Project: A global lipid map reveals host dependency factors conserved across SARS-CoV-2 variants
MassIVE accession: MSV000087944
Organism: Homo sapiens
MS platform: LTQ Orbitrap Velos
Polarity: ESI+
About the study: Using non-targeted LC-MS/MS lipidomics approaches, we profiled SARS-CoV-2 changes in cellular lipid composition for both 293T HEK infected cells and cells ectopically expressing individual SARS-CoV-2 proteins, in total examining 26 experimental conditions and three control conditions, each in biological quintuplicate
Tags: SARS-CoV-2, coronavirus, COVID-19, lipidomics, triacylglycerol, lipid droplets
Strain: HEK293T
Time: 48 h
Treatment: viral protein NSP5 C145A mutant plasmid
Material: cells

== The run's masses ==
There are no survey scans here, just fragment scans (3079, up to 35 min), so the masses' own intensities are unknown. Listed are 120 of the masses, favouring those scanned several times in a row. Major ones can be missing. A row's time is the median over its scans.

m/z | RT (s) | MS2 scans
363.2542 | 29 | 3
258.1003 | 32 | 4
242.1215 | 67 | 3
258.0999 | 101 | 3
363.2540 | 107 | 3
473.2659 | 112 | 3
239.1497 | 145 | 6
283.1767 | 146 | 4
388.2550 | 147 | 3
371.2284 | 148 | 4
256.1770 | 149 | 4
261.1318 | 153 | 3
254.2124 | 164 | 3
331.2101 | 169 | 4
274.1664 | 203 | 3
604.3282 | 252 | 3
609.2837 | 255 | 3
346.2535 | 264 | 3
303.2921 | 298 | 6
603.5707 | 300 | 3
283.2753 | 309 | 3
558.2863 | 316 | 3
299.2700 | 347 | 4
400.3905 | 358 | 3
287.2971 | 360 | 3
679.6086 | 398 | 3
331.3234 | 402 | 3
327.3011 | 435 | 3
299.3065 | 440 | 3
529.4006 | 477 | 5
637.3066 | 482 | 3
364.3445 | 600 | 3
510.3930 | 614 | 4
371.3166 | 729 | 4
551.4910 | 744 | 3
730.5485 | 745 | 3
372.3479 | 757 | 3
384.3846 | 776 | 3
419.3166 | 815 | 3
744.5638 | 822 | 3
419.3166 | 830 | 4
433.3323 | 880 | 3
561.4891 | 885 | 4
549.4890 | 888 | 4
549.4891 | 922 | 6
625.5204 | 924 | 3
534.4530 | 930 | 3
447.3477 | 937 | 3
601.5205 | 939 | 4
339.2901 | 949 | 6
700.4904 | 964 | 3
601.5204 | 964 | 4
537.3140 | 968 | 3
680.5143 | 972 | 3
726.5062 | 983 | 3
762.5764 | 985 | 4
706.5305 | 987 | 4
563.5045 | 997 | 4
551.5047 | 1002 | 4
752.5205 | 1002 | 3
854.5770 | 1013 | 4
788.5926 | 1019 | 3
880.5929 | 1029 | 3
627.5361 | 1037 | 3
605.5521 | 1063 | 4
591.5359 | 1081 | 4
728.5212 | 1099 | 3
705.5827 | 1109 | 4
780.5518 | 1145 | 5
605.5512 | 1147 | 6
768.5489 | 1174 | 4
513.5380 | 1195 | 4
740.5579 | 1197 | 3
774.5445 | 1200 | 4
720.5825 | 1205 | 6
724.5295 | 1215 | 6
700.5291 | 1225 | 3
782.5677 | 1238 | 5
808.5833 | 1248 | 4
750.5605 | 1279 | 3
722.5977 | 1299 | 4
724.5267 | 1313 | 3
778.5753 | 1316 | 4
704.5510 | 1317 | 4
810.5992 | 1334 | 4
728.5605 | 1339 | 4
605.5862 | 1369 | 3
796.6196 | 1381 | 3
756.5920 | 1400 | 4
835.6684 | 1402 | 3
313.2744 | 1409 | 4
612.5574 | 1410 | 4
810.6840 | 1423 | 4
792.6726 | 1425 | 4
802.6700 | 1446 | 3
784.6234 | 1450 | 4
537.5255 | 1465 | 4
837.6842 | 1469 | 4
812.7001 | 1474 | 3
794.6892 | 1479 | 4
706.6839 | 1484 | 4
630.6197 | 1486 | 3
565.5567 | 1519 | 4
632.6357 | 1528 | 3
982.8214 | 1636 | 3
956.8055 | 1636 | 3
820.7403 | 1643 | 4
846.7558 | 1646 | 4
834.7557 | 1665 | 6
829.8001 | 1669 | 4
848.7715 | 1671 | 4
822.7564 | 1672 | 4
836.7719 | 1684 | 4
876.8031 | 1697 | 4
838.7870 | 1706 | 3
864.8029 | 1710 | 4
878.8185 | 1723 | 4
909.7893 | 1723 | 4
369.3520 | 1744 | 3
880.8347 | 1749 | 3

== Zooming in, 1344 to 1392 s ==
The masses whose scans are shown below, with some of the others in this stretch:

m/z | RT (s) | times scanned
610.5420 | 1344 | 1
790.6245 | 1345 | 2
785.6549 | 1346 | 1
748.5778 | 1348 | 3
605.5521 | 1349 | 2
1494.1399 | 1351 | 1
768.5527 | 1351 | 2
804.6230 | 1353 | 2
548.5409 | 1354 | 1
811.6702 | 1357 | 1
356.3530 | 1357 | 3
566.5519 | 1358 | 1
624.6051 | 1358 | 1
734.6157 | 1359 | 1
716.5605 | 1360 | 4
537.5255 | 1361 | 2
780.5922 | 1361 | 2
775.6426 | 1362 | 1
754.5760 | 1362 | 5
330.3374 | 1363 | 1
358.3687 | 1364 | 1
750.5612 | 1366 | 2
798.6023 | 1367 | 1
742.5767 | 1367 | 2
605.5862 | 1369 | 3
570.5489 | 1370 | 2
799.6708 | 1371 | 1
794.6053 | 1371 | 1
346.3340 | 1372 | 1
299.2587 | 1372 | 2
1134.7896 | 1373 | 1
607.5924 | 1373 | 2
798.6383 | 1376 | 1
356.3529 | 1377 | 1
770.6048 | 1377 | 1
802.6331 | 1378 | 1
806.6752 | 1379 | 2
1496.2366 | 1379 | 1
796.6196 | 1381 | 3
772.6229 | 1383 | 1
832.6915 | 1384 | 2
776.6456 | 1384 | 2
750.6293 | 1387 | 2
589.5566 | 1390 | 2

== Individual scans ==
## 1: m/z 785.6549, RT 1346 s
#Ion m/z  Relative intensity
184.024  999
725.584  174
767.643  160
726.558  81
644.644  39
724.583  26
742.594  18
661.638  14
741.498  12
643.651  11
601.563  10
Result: Best ion formula, uncertain: C45H90N2O6P+.

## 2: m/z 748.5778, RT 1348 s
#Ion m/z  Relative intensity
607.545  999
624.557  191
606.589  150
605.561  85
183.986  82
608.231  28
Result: A weak lead: PE 36:1, C41H80NO8P, [M+H]+. What was isolated is the M+2 isotope of that ion.

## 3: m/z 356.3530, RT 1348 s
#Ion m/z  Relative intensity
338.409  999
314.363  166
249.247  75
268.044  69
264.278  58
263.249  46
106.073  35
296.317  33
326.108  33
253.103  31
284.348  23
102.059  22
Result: Composition C22H46NO2+; not identified further. Some main peaks are unassigned, so the spectrum may be mixed.

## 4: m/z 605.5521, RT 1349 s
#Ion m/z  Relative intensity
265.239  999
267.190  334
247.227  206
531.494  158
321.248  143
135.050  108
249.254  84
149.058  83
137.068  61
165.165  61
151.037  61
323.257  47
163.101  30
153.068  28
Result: Best ion formula, uncertain: C39H73O4+. A better scan would help confirm this. Some main peaks are unassigned, so the spectrum may be mixed.

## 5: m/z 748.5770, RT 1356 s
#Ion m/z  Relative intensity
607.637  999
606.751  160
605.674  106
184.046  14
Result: Best ion formula, uncertain: C41H81NO8P+. What was isolated is the M+2 isotope of that ion.

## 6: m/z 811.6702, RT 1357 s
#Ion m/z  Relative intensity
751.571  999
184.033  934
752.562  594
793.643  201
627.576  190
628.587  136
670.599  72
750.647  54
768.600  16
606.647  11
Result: Best ion formula, uncertain: C47H92N2O6P+. A better scan would help confirm this. Some main peaks are unassigned, so the spectrum may be mixed.

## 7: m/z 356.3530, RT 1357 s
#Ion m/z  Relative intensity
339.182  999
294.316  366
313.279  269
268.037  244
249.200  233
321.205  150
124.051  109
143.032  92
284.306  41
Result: Ion C22H46NO2+, likely [M+H]+ of C22H45NO2; structure open.

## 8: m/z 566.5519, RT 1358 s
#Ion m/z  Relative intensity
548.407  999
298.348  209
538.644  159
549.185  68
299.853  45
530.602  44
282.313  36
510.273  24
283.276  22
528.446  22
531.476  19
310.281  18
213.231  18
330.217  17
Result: Best ion formula, uncertain: C36H72NO3+. Some main peaks are unassigned, so the spectrum may be mixed.

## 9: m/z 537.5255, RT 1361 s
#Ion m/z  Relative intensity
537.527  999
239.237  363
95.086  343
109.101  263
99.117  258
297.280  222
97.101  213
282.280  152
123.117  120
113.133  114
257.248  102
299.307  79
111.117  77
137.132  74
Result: Candidate ion formulas, none certain: C35H69O3+ 0.85. Top candidate: [M+H]+ of C35H68O3. Under C35H69O3+: assigned product ions: 297.280 C19H37O2+, 257.248 C16H33O2+, 239.237 C16H31O+, 137.132 C10H17+, 123.117 C9H15+, 113.133 C8H17+, 111.117 C8H15+, 109.101 C8H13+, 99.117 C7H15+, 97.101 C7H13+, 95.086 C7H11+. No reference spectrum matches.

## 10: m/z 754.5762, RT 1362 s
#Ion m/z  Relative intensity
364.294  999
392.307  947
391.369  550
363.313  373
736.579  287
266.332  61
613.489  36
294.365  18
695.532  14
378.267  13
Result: Best ion formula, uncertain: C43H81NO7P+. A better scan would help confirm this.

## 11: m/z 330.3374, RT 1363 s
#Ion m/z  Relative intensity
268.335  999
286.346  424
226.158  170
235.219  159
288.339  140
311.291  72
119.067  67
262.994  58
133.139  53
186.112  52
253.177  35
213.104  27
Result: Best ion formula, uncertain: C20H44NO2+.

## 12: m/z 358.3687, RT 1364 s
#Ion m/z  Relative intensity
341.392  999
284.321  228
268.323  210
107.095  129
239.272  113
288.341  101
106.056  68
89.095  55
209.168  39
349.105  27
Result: Composition C22H48NO2+; not identified further.

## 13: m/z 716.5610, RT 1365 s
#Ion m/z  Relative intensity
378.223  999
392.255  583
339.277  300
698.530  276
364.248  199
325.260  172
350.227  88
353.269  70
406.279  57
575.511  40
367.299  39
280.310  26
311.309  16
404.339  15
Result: Best ion formula, uncertain: C40H79NO7P+. A better scan would help confirm this.

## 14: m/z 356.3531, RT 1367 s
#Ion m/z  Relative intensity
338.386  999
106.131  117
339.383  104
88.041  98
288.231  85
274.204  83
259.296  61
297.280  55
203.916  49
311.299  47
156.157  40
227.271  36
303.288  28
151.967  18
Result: Best ion formula, uncertain: C22H46NO2+. Some main peaks are unassigned, so the spectrum may be mixed.

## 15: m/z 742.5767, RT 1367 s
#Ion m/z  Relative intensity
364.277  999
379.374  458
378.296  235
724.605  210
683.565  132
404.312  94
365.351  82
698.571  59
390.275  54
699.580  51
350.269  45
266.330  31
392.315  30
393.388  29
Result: Probably PE 37:1, C42H82NO8P, as [M+H-H2O]+. A better scan would help confirm this.
Fragment ions: 350.269: C21H36NO3+

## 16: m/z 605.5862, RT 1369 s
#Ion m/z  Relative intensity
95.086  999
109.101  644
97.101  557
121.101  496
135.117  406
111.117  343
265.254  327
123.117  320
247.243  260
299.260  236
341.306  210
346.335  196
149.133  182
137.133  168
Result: Reads as inorganic or metal-containing ion. A better scan would help confirm this.

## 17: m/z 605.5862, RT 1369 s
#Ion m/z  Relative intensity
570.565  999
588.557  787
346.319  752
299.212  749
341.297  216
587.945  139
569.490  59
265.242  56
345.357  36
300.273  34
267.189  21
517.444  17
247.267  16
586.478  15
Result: Reads as inorganic or metal-containing ion. A better scan would help confirm this.

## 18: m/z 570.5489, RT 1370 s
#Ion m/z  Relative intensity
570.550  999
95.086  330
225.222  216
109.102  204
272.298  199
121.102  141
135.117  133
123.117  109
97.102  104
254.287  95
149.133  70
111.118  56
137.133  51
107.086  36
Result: Low-mass fragments fit 149.133 C11H17+, 137.133 C10H17+, 135.117 C10H15+, 123.117 C9H15+, 121.102 C9H13+, 111.118 C8H15+, 109.102 C8H13+, 107.086 C8H11+, 97.102 C7H13+, 95.086 C7H11+. Candidate ion formulas, none certain: C35H72NO4+ 0.40. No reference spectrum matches.

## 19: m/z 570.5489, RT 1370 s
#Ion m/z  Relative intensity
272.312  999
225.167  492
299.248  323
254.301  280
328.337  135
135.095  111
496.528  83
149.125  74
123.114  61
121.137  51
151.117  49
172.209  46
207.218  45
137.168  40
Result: Best ion formula, uncertain: C35H72NO4+. A better scan would help confirm this. Some main peaks are unassigned, so the spectrum may be mixed.

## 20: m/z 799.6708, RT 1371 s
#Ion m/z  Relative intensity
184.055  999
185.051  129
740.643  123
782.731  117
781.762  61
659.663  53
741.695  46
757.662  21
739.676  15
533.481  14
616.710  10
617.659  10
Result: Best ion formula, uncertain: C46H92N2O6P+. A better scan would help confirm this. Some main peaks are unassigned, so the spectrum may be mixed.

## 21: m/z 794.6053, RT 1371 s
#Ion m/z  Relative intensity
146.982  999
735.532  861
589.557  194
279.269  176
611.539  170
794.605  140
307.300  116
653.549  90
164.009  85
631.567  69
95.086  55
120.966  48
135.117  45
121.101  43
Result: A weak lead: PC O-36:2, C44H86NO7P, [M+Na]+.
Fragment ions: 794.605: precursor; 735.532: C41H77NaO7P+ (loss of C3H9N); 307.300: C21H39O+; 279.269: C19H35O+; 164.009: C2H8NNaO4P+; 146.982: C2H5NaO4P+; 135.117: C10H15+; 121.101: C9H13+; 95.086: C7H11+

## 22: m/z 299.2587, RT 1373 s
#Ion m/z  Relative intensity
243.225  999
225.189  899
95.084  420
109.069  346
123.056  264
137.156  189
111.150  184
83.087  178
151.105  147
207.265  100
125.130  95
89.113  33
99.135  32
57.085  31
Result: Best ion formula, uncertain: C18H35O3+. A better scan would help confirm this. Some main peaks are unassigned, so the spectrum may be mixed.

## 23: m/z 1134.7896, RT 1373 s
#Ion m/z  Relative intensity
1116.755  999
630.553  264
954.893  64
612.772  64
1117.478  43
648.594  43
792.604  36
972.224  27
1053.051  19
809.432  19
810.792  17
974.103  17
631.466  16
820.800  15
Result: Best ion formula, uncertain: C60H112NO18+. A better scan would help confirm this.
Fragment ions: 1116.755: C60H108O18+•; 648.594: C41H78NO4+

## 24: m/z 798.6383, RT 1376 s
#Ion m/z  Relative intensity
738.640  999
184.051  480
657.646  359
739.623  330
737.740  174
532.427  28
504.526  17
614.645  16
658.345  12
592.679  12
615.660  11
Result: Best ion formula, uncertain: C46H89NO7P+. A better scan would help confirm this.

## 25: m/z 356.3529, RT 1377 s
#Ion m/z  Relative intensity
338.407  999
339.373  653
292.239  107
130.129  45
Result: Composition C22H46NO2+; not identified further. Some main peaks are unassigned, so the spectrum may be mixed.

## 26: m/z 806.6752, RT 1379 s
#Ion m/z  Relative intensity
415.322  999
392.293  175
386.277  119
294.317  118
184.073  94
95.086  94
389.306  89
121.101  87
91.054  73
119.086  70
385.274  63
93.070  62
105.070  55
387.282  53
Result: Low-mass fragments fit 121.101 C9H13+, 119.086 C9H11+, 105.070 C8H9+, 95.086 C7H11+, 93.070 C7H9+, 91.054 C7H7+. No confident formula. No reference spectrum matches.

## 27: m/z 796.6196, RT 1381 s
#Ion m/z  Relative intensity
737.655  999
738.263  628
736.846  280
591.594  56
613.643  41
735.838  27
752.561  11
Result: Best ion formula, uncertain: C44H88NNaO7P+. A better scan would help confirm this.

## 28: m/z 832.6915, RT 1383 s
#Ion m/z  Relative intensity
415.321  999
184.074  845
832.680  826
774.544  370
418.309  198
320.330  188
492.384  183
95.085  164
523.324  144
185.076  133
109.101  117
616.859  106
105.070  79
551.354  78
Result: Low-mass fragments fit 109.101 C8H13+, 105.070 C8H9+, 95.085 C7H11+. No confident formula. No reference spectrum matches.

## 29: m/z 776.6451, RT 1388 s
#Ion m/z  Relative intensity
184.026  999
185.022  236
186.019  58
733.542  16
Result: Best ion formula, uncertain: C44H89NO7P+. What was isolated is the M+2 isotope of that ion.

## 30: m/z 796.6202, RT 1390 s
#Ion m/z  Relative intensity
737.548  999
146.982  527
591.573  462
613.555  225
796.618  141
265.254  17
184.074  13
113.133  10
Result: Best ion formula, uncertain: C44H88NNaO7P+. Class: Glycerophospholipids.
Fragment ions: 796.618: precursor; 737.548: C41H79NaO7P+ (loss of C3H9N); 591.573: C39H75O3+; 146.982: C2H5NaO4P+

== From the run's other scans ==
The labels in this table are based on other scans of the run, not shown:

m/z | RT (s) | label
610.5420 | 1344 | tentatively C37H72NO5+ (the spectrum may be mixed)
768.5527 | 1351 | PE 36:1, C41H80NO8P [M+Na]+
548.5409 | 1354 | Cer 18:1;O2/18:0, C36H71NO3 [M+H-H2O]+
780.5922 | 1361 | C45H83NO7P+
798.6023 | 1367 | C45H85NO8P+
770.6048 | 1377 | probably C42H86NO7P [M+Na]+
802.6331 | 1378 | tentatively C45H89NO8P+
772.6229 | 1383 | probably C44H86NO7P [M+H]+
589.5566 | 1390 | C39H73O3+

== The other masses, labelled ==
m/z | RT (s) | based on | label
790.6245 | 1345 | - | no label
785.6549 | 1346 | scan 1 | tentatively C45H90N2O6P+
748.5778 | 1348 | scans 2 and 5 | perhaps an isotope peak of C41H81NO8P+
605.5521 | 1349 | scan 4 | tentatively C39H73O4+ (the spectrum may be mixed)
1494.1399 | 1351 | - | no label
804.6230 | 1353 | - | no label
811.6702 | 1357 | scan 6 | tentatively C47H92N2O6P+ (the spectrum may be mixed)
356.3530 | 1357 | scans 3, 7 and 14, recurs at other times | probably C22H45NO2 [M+H]+ (perhaps background, or a peak's tail)
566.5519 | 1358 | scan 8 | tentatively C36H72NO3+ (the spectrum may be mixed)
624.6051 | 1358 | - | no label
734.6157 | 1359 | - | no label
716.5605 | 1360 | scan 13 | tentatively C40H79NO7P+
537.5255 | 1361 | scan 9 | no label
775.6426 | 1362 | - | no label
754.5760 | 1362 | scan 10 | tentatively C43H81NO7P+
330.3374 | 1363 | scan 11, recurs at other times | tentatively C20H44NO2+ (perhaps background, or a peak's tail)
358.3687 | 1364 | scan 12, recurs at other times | probably C22H48NO2+ (perhaps background, or a peak's tail)
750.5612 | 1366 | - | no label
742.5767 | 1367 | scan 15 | likely PE 37:1, C42H82NO8P [M+H-H2O]+
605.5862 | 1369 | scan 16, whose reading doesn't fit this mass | no label
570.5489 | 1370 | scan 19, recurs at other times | tentatively C35H72NO4+ (the spectrum may be mixed) (perhaps background, or a peak's tail)
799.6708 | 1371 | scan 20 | tentatively C46H92N2O6P+ (the spectrum may be mixed)
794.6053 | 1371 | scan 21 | tentatively PC O-36:2, C44H86NO7P [M+Na]+
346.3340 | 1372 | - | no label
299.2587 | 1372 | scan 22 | tentatively C18H35O3+ (the spectrum may be mixed)
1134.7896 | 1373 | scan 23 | tentatively C60H112NO18+
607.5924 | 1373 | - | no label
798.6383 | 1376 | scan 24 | tentatively C46H89NO7P+
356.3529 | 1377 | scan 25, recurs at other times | probably C22H46NO2+ (the spectrum may be mixed) (perhaps background, or a peak's tail)
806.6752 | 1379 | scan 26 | no label
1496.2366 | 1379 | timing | probably [2M+H]+ of the molecule that gives 770.6048 (C42H86NO7P)
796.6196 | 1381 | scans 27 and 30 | tentatively C44H88NNaO7P+
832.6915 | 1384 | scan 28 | no label
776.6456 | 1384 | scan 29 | perhaps an isotope peak of C44H89NO7P+
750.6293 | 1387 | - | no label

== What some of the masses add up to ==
- At 1377 s, 2 masses probably come from one molecule, C42H86NO7P: 770.6048 [M+Na]+ and 1496.2366 [2M+H]+.